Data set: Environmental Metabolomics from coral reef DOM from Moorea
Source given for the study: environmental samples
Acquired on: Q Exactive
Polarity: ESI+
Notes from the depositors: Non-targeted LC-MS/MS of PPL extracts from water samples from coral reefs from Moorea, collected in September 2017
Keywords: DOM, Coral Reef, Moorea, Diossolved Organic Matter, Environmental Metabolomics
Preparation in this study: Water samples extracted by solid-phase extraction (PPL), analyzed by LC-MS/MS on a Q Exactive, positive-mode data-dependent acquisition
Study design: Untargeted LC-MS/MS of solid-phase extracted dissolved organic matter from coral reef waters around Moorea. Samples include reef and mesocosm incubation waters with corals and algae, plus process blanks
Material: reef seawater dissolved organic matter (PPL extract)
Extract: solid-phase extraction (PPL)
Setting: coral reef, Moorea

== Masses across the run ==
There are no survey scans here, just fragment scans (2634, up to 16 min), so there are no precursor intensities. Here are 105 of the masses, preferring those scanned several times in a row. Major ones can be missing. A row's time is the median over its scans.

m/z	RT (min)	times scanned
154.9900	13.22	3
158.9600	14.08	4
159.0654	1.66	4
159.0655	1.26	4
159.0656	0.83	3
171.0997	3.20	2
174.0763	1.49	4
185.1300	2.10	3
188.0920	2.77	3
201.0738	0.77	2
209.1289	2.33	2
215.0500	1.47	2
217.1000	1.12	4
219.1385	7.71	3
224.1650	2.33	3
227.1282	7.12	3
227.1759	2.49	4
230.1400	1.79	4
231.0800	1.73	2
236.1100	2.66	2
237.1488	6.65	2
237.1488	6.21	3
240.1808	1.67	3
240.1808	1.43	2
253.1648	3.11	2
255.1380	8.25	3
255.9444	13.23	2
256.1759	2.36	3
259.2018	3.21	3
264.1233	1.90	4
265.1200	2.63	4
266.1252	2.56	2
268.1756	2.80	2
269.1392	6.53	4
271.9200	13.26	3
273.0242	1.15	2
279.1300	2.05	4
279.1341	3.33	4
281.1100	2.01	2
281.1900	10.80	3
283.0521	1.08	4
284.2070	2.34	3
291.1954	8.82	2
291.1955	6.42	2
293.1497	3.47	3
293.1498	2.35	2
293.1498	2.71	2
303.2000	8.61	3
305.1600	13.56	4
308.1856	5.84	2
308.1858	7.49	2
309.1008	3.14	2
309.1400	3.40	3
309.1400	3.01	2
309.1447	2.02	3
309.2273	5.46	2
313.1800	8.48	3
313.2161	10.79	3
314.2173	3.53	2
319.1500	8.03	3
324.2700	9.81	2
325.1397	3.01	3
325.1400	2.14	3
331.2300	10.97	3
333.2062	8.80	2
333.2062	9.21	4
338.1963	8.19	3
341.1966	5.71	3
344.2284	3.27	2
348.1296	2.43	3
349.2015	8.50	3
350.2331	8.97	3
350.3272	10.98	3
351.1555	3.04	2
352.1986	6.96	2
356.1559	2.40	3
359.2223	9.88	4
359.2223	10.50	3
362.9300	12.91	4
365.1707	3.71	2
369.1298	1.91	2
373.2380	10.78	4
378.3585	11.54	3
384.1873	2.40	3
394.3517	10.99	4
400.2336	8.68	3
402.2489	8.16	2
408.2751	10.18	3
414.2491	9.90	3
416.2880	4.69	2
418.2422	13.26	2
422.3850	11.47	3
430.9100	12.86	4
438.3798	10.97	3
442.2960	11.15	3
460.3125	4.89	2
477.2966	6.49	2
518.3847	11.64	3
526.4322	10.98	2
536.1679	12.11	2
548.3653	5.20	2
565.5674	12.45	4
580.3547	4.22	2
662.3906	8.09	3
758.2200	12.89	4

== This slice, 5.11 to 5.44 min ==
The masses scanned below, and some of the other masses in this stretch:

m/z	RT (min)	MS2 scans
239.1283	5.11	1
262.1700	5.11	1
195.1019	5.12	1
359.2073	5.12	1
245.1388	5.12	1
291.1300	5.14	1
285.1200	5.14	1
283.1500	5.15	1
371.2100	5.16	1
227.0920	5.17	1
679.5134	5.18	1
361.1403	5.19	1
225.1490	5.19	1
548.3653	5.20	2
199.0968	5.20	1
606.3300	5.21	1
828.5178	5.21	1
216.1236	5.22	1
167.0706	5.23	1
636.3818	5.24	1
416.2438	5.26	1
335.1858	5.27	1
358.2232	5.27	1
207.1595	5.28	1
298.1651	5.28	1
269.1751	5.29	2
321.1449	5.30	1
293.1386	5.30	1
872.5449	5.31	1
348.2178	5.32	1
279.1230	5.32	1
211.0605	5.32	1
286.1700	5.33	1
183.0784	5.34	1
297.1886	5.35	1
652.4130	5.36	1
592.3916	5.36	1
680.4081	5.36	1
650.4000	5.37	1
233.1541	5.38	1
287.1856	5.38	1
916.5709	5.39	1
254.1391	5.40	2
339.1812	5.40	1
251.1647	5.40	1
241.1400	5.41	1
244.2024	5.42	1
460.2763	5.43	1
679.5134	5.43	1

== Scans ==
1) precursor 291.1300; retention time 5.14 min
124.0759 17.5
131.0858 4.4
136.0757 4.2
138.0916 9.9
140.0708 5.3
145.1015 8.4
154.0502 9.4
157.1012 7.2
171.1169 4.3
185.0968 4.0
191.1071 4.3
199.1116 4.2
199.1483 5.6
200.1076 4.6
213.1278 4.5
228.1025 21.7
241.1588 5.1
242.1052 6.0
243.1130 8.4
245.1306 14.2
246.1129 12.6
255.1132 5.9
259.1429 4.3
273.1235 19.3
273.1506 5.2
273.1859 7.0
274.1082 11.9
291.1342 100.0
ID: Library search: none. No formula scored well. Low-mass fragments fit 154.0502 C7H8NO3+, 140.0708 C7H10NO2+, 138.0916 C8H12NO+, 136.0757 C8H10NO+, 124.0759 C7H10NO+.

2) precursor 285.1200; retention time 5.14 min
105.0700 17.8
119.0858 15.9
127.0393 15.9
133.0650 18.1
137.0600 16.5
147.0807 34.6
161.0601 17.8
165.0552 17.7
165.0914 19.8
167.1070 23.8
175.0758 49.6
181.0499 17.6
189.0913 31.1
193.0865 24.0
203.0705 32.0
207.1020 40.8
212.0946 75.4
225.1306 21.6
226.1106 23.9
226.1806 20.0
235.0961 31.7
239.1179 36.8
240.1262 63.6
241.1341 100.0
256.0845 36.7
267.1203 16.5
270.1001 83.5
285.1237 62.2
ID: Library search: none. No formula scored well. Low-mass fragments fit 165.0914 C10H13O2+, 137.0600 C8H9O2+, 127.0393 C6H7O3+, 119.0858 C9H11+, 105.0700 C8H9+.

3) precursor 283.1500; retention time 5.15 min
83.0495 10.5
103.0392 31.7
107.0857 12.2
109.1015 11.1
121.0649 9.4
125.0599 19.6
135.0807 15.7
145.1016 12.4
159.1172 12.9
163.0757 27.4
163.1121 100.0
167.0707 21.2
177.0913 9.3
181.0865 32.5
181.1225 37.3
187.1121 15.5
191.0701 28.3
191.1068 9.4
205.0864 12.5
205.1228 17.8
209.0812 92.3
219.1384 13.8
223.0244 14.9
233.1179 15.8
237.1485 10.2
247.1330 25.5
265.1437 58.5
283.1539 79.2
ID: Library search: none. No formula scored well. Low-mass fragments fit 159.1172 C12H15+, 109.1015 C8H13+, 107.0857 C8H11+, 103.0392 C4H7O3+, 83.0495 C5H7O+.

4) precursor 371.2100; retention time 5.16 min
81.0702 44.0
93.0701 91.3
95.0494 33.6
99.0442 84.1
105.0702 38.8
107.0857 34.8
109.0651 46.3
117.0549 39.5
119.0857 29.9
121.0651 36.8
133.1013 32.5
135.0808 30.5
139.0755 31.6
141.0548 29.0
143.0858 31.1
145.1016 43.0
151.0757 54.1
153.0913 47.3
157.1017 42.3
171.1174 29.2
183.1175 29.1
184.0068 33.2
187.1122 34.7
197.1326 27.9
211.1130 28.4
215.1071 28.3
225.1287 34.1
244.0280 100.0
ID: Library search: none. No formula scored well. Low-mass fragments fit 171.1174 C13H15+, 157.1017 C12H13+, 153.0913 C9H13O2+, 151.0757 C9H11O2+, 143.0858 C11H11+, 141.0548 C7H9O3+, 135.0808 C9H11O+, 133.1013 C10H13+, 121.0651 C8H9O+, 119.0857 C9H11+, 117.0549 C5H9O3+, 109.0651 C7H9O+, 107.0857 C8H11+, 105.0702 C8H9+, 99.0442 C5H7O2+, 95.0494 C6H7O+, 93.0701 C7H9+, 81.0702 C6H9+.

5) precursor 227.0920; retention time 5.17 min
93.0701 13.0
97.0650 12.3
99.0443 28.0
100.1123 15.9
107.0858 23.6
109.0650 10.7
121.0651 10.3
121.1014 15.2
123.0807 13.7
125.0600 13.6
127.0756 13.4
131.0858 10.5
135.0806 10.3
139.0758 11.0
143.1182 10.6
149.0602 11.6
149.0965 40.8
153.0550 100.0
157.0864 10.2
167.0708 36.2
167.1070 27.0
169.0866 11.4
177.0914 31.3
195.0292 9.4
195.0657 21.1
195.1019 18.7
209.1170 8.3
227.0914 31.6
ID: Likely formula C11H14O5 ([M+H]+, ion C11H15O5+). Estimated probability 0.78.
Peak formulas, by exact mass: 93.0701 C7H9+ | 97.0650 C6H9O+ | 99.0443 C5H7O2+ | 107.0858 C8H11+ | 109.0650 C7H9O+ | 121.0651 C8H9O+ | 121.1014 C9H13+ | 123.0807 C8H11O+ | 125.0600 C7H9O2+ | 127.0756 C7H11O2+ | 135.0806 C9H11O+ | 139.0758 C8H11O2+ | 149.0602 C9H9O2+ | 149.0965 C10H13O+ | 153.0550 C8H9O3+ | 157.0864 C8H13O3+ | 167.0708 C9H11O3+ | 169.0866 C9H13O3+ | 195.0657 C10H11O4+ | 227.0914 C11H15O5+ precursor

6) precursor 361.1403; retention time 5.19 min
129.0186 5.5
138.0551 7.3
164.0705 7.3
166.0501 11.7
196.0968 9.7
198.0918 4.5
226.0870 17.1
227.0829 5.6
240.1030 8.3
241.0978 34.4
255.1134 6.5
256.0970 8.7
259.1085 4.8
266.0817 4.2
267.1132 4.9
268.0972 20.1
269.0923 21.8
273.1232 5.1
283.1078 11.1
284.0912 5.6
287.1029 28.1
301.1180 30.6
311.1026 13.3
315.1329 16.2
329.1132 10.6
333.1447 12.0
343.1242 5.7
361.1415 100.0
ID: Composition C18H21N2O6+; not identified further. Estimated probability 0.99.
Peak formulas, by exact mass: 129.0186 C5H5O4+ | 138.0551 C7H8NO2+ | 164.0705 C9H10NO2+ | 166.0501 C8H8NO3+ | 196.0968 C10H14NO3+ | 198.0918 C13H12NO+ | 226.0870 C14H12NO2+ | 240.1030 C15H14NO2+ | 241.0978 C14H13N2O2+ | 255.1134 C15H15N2O2+ | 256.0970 C15H14NO3+ | 259.1085 C14H15N2O3+ | 266.0817 C16H12NO3+ | 267.1132 C16H15N2O2+ | 268.0972 C16H14NO3+ | 269.0923 C15H13N2O3+ | 273.1232 C15H17N2O3+ | 283.1078 C16H15N2O3+ | 284.0912 C16H14NO4+ | 287.1029 C15H15N2O4+ | 301.1180 C16H17N2O4+ | 311.1026 C17H15N2O4+ | 329.1132 C17H17N2O5+ | 333.1447 C17H21N2O5+ | 361.1415 C18H21N2O6+ precursor

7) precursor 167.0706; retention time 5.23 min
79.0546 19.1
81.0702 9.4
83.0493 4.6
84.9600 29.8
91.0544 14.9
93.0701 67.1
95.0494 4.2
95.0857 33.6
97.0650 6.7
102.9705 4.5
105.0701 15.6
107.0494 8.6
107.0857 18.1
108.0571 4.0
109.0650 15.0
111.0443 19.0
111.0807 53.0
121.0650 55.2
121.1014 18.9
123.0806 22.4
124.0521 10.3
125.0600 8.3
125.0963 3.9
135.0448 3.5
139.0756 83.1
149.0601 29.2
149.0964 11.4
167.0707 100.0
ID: Composition C9H11O3+; not identified further. Estimated probability 1.00.
Peak formulas, by exact mass: 79.0546 C6H7+ | 81.0702 C6H9+ | 83.0493 C5H7O+ | 91.0544 C7H7+ | 93.0701 C7H9+ | 95.0494 C6H7O+ | 95.0857 C7H11+ | 97.0650 C6H9O+ | 105.0701 C8H9+ | 107.0494 C7H7O+ | 109.0650 C7H9O+ | 111.0443 C6H7O2+ | 111.0807 C7H11O+ | 121.0650 C8H9O+ | 123.0806 C8H11O+ | 124.0521 C7H8O2+• | 125.0600 C7H9O2+ | 135.0448 C8H7O2+ | 139.0756 C8H11O2+ | 149.0601 C9H9O2+ | 167.0707 C9H11O3+ precursor

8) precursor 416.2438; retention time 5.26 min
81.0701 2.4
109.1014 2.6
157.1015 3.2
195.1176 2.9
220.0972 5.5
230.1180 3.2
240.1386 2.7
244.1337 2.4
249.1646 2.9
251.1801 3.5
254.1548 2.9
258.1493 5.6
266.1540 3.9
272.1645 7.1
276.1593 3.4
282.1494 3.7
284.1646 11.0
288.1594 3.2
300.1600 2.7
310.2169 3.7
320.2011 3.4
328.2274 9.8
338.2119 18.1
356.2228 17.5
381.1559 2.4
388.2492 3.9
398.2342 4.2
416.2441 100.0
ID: Composition C24H34NO5+; not identified further. Estimated probability 1.00.
Peak formulas, by exact mass: 81.0701 C6H9+ | 109.1014 C8H13+ | 157.1015 C12H13+ | 195.1176 C15H15+ | 220.0972 C12H14NO3+ | 230.1180 C14H16NO2+ | 240.1386 C16H18NO+ | 244.1337 C15H18NO2+ | 249.1646 C19H21+ | 251.1801 C19H23+ | 254.1548 C17H20NO+ | 258.1493 C16H20NO2+ | 266.1540 C18H20NO+ | 272.1645 C17H22NO2+ | 276.1593 C16H22NO3+ | 282.1494 C18H20NO2+ | 284.1646 C18H22NO2+ | 288.1594 C17H22NO3+ | 300.1600 C18H22NO3+ | 310.2169 C21H28NO+ | 320.2011 C22H26NO+ | 328.2274 C21H30NO2+ | 338.2119 C22H28NO2+ | 356.2228 C22H30NO3+ | 388.2492 C23H34NO4+ | 398.2342 C24H32NO4+ | 416.2441 C24H34NO5+ precursor

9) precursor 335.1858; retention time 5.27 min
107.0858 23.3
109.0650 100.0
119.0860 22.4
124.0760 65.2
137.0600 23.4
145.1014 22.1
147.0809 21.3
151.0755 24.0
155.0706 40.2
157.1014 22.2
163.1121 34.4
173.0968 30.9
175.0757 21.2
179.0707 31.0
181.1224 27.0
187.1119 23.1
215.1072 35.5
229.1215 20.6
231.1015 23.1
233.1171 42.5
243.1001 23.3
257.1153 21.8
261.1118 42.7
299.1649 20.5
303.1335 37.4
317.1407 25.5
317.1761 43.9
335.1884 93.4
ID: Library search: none. No formula scored well. Neutral losses: H2O to 317.1761, 2 H2O to 299.1649. Low-mass fragments fit 163.1121 C11H15O+, 157.1014 C12H13+, 155.0706 C8H11O3+, 137.0600 C8H9O2+, 124.0760 C7H10NO+, 119.0860 C9H11+, 109.0650 C7H9O+, 107.0858 C8H11+.

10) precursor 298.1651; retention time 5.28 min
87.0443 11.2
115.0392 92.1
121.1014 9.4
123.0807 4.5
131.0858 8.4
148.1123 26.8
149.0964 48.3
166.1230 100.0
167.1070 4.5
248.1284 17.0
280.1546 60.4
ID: Composition C15H24NO5+; not identified further. Estimated probability 0.99.
Peak formulas, by exact mass: 87.0443 C4H7O2+ | 115.0392 C5H7O3+ | 121.1014 C9H13+ | 123.0807 C8H11O+ | 148.1123 C10H14N+ | 149.0964 C10H13O+ | 166.1230 C10H16NO+ | 167.1070 C10H15O2+ | 248.1284 C14H18NO3+ | 280.1546 C15H22NO4+

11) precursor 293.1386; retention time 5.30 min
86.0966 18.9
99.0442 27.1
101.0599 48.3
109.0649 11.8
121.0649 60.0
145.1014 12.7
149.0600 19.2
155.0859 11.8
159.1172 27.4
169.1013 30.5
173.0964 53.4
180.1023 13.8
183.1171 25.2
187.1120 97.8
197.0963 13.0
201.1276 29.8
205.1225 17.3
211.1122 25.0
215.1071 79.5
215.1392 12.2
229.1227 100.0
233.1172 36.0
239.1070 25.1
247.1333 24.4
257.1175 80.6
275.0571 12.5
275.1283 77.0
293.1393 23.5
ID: Level 4: C16H20O5 | [M+H]+.
Peak formulas, by exact mass: 99.0442 C5H7O2+ | 101.0599 C5H9O2+ | 109.0649 C7H9O+ | 121.0649 C8H9O+ | 149.0600 C9H9O2+ | 155.0859 C12H11+ | 159.1172 C12H15+ | 169.1013 C13H13+ | 173.0964 C12H13O+ | 183.1171 C14H15+ | 187.1120 C13H15O+ | 197.0963 C14H13O+ | 201.1276 C14H17O+ | 205.1225 C13H17O2+ | 211.1122 C15H15O+ | 215.1071 C14H15O2+ | 229.1227 C15H17O2+ | 233.1172 C14H17O3+ | 239.1070 C16H15O2+ | 247.1333 C15H19O3+ | 257.1175 C16H17O3+ | 275.1283 C16H19O4+ | 293.1393 C16H21O5+ precursor

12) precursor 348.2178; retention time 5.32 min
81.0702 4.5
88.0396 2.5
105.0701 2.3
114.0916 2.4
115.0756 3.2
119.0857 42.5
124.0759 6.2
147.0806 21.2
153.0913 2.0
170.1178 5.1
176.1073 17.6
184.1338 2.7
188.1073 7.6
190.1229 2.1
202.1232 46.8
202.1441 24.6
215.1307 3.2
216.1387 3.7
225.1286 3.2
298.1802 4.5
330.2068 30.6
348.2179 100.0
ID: Likely formula C20H29NO4 ([M+H]+, ion C20H30NO4+). Estimated probability 0.86.
Peak formulas, by exact mass: 81.0702 C6H9+ | 88.0396 C3H6NO2+ | 105.0701 C8H9+ | 114.0916 C6H12NO+ | 115.0756 C6H11O2+ | 119.0857 C9H11+ | 124.0759 C7H10NO+ | 147.0806 C10H11O+ | 153.0913 C9H13O2+ | 170.1178 C9H16NO2+ | 176.1073 C11H14NO+ | 184.1338 C10H18NO2+ | 188.1073 C12H14NO+ | 190.1229 C12H16NO+ | 202.1232 C13H16NO+ | 202.1441 C10H20NO3+ | 216.1387 C14H18NO+ | 298.1802 C19H24NO2+ | 330.2068 C20H28NO3+ | 348.2179 C20H30NO4+ precursor

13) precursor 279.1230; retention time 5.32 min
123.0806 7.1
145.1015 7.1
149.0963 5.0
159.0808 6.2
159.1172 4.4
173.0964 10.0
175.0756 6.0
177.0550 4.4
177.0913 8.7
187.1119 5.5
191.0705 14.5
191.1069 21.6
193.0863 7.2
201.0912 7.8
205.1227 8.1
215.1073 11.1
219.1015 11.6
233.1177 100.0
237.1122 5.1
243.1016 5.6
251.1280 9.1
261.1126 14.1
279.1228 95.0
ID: Composition C15H19O5+; not identified further. Estimated probability 1.00.
Peak formulas, by exact mass: 123.0806 C8H11O+ | 149.0963 C10H13O+ | 159.0808 C11H11O+ | 159.1172 C12H15+ | 173.0964 C12H13O+ | 175.0756 C11H11O2+ | 177.0550 C10H9O3+ | 177.0913 C11H13O2+ | 187.1119 C13H15O+ | 191.0705 C11H11O3+ | 191.1069 C12H15O2+ | 193.0863 C11H13O3+ | 201.0912 C13H13O2+ | 205.1227 C13H17O2+ | 215.1073 C14H15O2+ | 219.1015 C13H15O3+ | 233.1177 C14H17O3+ | 237.1122 C13H17O4+ | 243.1016 C15H15O3+ | 251.1280 C14H19O4+ | 261.1126 C15H17O4+ | 279.1228 C15H19O5+ precursor

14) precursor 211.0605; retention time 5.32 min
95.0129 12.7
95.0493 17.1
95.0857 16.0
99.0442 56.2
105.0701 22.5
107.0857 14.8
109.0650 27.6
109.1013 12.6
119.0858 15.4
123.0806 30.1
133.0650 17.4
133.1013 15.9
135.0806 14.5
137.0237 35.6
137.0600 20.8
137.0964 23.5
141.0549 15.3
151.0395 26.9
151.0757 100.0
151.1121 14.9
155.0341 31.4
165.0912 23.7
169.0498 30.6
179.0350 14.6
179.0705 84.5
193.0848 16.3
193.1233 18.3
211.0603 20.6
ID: Composition C10H11O5+; not identified further. Estimated probability 0.99.
Peak formulas, by exact mass: 95.0129 C5H3O2+ | 95.0493 C6H7O+ | 95.0857 C7H11+ | 99.0442 C5H7O2+ | 105.0701 C8H9+ | 109.0650 C7H9O+ | 123.0806 C8H11O+ | 133.0650 C9H9O+ | 137.0237 C7H5O3+ | 137.0600 C8H9O2+ | 141.0549 C7H9O3+ | 151.0395 C8H7O3+ | 155.0341 C7H7O4+ | 169.0498 C8H9O4+ | 179.0350 C9H7O4+ | 211.0603 C10H11O5+ precursor

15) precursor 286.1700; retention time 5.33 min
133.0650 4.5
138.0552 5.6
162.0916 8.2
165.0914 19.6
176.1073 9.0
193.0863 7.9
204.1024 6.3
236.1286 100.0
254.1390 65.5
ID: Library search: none. No formula scored well.

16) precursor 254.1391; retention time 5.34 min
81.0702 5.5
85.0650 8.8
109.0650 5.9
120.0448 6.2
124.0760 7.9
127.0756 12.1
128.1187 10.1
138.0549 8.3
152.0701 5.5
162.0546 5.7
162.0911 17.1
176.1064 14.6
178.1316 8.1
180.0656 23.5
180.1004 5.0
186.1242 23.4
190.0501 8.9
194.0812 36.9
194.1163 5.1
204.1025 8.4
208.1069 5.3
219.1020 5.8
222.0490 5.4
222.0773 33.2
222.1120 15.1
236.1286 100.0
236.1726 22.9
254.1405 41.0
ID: Composition C13H20NO4+; not identified further. Estimated probability 1.00.
Peak formulas, by exact mass: 81.0702 C6H9+ | 85.0650 C5H9O+ | 109.0650 C7H9O+ | 120.0448 C7H6NO+ | 124.0760 C7H10NO+ | 127.0756 C7H11O2+ | 138.0549 C7H8NO2+ | 152.0701 C8H10NO2+ | 162.0911 C10H12NO+ | 176.1064 C11H14NO+ | 180.0656 C9H10NO3+ | 194.0812 C10H12NO3+ | 204.1025 C12H14NO2+ | 219.1020 C13H15O3+ | 222.1120 C12H16NO3+ | 236.1286 C13H18NO3+ | 254.1405 C13H20NO4+ precursor

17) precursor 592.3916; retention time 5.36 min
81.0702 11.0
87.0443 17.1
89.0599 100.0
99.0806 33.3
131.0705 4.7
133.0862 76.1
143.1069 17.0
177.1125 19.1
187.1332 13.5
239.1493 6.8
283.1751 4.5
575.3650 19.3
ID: Likely formula C26H54O13 ([M+NH4]+, ion C26H58NO13+). Estimated probability 0.99. Class: Organooxygen compounds.
Peak formulas, by exact mass: 81.0702 C6H9+ | 87.0443 C4H7O2+ | 89.0599 C4H9O2+ | 99.0806 C6H11O+ | 131.0705 C6H11O3+ | 133.0862 C6H13O3+ | 143.1069 C8H15O2+ | 177.1125 C8H17O4+ | 187.1332 C10H19O3+ | 239.1493 C10H23O6+ | 283.1751 C12H27O7+ | 575.3650 C26H55O13+

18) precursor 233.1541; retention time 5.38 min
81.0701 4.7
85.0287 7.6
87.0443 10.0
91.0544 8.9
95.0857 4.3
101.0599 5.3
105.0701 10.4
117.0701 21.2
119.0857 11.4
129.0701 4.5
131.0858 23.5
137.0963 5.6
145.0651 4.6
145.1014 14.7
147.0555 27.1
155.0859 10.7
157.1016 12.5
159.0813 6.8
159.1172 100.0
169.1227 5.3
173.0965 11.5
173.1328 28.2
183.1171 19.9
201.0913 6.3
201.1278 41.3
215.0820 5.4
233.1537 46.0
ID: Composition C15H21O2+; not identified further. Estimated probability 1.00.
Peak formulas, by exact mass: 81.0701 C6H9+ | 85.0287 C4H5O2+ | 87.0443 C4H7O2+ | 91.0544 C7H7+ | 95.0857 C7H11+ | 101.0599 C5H9O2+ | 105.0701 C8H9+ | 117.0701 C9H9+ | 119.0857 C9H11+ | 129.0701 C10H9+ | 137.0963 C9H13O+ | 145.0651 C10H9O+ | 155.0859 C12H11+ | 157.1016 C12H13+ | 159.0813 C11H11O+ | 159.1172 C12H15+ | 169.1227 C10H17O2+ | 173.0965 C12H13O+ | 173.1328 C13H17+ | 183.1171 C14H15+ | 201.1278 C14H17O+ | 233.1537 C15H21O2+ precursor

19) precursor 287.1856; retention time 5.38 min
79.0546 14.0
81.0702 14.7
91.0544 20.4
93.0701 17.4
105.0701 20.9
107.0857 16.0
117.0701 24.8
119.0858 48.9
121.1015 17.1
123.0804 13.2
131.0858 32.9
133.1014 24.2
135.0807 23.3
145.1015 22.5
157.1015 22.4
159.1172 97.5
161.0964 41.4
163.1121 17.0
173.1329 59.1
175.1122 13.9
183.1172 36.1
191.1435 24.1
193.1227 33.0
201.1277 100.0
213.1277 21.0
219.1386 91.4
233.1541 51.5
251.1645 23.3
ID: Likely formula C15H26O5 ([M+H]+, ion C15H27O5+). Estimated probability 0.96.
Peak formulas, by exact mass: 79.0546 C6H7+ | 81.0702 C6H9+ | 91.0544 C7H7+ | 93.0701 C7H9+ | 105.0701 C8H9+ | 107.0857 C8H11+ | 117.0701 C9H9+ | 119.0858 C9H11+ | 121.1015 C9H13+ | 123.0804 C8H11O+ | 133.1014 C10H13+ | 135.0807 C9H11O+ | 157.1015 C12H13+ | 159.1172 C12H15+ | 173.1329 C13H17+ | 175.1122 C12H15O+ | 183.1172 C14H15+ | 191.1435 C13H19O+ | 193.1227 C12H17O2+ | 201.1277 C14H17O+ | 219.1386 C14H19O2+ | 233.1541 C15H21O2+ | 251.1645 C15H23O3+

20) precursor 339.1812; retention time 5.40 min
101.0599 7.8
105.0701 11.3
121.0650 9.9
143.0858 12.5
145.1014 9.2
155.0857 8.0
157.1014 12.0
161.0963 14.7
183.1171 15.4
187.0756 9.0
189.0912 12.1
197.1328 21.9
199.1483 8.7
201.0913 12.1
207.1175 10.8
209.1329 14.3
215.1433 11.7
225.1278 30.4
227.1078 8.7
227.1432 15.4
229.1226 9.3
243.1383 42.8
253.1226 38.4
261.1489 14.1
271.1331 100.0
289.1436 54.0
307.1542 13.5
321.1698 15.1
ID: Composition C18H27O6+; not identified further. Estimated probability 1.00.
Peak formulas, by exact mass: 101.0599 C5H9O2+ | 105.0701 C8H9+ | 121.0650 C8H9O+ | 143.0858 C11H11+ | 155.0857 C12H11+ | 157.1014 C12H13+ | 161.0963 C11H13O+ | 183.1171 C14H15+ | 189.0912 C12H13O2+ | 197.1328 C15H17+ | 199.1483 C15H19+ | 207.1175 C16H15+ | 209.1329 C16H17+ | 215.1433 C15H19O+ | 225.1278 C16H17O+ | 227.1078 C15H15O2+ | 227.1432 C16H19O+ | 229.1226 C15H17O2+ | 243.1383 C16H19O2+ | 253.1226 C17H17O2+ | 261.1489 C16H21O3+ | 271.1331 C17H19O3+ | 289.1436 C17H21O4+ | 307.1542 C17H23O5+ | 321.1698 C18H25O5+

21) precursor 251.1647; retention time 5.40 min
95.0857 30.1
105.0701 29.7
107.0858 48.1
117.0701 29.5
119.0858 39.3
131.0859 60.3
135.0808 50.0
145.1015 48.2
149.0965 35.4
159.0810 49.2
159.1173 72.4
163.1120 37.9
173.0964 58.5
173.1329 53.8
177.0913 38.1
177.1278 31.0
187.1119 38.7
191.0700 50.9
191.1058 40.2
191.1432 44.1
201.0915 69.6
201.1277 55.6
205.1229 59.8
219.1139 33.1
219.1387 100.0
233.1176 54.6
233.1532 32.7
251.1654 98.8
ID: Composition C15H23O3+; not identified further. Estimated probability 1.00.
Peak formulas, by exact mass: 95.0857 C7H11+ | 105.0701 C8H9+ | 107.0858 C8H11+ | 117.0701 C9H9+ | 119.0858 C9H11+ | 135.0808 C9H11O+ | 149.0965 C10H13O+ | 159.1173 C12H15+ | 163.1120 C11H15O+ | 173.0964 C12H13O+ | 173.1329 C13H17+ | 177.0913 C11H13O2+ | 177.1278 C12H17O+ | 187.1119 C13H15O+ | 191.1432 C13H19O+ | 201.1277 C14H17O+ | 205.1229 C13H17O2+ | 219.1387 C14H19O2+ | 233.1532 C15H21O2+ | 251.1654 C15H23O3+ precursor

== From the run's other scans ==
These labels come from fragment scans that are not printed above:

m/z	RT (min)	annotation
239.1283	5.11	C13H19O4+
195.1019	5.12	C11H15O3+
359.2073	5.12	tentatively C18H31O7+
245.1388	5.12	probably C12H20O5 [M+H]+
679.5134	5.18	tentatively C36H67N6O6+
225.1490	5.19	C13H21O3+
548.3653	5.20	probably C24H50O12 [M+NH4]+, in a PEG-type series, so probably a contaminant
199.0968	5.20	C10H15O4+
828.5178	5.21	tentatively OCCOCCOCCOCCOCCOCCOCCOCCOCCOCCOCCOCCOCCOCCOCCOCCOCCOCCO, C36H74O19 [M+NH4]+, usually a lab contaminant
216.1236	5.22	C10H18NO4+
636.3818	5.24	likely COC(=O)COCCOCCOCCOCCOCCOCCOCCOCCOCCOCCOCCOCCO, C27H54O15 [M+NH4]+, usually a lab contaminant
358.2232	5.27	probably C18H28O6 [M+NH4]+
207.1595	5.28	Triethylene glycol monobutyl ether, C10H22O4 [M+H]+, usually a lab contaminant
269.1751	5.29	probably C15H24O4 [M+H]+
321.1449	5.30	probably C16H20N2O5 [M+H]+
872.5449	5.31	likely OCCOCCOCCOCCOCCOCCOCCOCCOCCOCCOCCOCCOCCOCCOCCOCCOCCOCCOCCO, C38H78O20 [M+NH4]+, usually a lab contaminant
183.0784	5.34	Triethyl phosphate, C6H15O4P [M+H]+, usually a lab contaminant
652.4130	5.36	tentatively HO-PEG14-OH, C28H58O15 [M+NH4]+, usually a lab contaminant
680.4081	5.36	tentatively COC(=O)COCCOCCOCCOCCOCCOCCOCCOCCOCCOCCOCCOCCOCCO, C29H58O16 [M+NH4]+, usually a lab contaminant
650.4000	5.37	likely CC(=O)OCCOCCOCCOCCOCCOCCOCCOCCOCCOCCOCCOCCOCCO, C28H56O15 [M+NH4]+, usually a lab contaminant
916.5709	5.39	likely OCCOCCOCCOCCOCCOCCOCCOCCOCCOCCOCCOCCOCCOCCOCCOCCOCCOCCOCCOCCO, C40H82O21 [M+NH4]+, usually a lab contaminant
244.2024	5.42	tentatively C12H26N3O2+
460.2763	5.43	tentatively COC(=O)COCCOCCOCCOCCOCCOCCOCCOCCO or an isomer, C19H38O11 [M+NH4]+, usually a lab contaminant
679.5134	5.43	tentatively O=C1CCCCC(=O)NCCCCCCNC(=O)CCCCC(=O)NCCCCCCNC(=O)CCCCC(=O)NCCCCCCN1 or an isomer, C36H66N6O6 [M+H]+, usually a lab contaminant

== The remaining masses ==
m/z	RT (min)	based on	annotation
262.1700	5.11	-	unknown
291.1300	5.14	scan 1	unknown
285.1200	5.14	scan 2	unknown
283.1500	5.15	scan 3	unknown
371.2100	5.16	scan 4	unknown
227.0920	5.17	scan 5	probably C11H14O5 [M+H]+
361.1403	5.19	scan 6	C18H21N2O6+
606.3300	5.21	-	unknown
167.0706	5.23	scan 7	C9H11O3+
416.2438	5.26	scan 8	C24H34NO5+
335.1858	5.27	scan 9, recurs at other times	unknown (perhaps background, or a peak's tail)
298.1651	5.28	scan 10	C15H24NO5+
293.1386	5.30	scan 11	probably C16H20O5 [M+H]+
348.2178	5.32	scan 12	probably C20H29NO4 [M+H]+
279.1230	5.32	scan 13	C15H19O5+
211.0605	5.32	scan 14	C10H11O5+
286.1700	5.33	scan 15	unknown
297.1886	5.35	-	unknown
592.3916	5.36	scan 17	probably C26H54O13 [M+NH4]+, in a PEG-type series, so probably a contaminant
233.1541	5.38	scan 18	C15H21O2+
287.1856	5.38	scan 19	probably C15H26O5 [M+H]+
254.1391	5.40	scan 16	C13H20NO4+
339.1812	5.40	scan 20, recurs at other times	C18H27O6+ (perhaps background, or a peak's tail)
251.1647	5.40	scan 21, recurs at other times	C15H23O3+ (perhaps background, or a peak's tail)
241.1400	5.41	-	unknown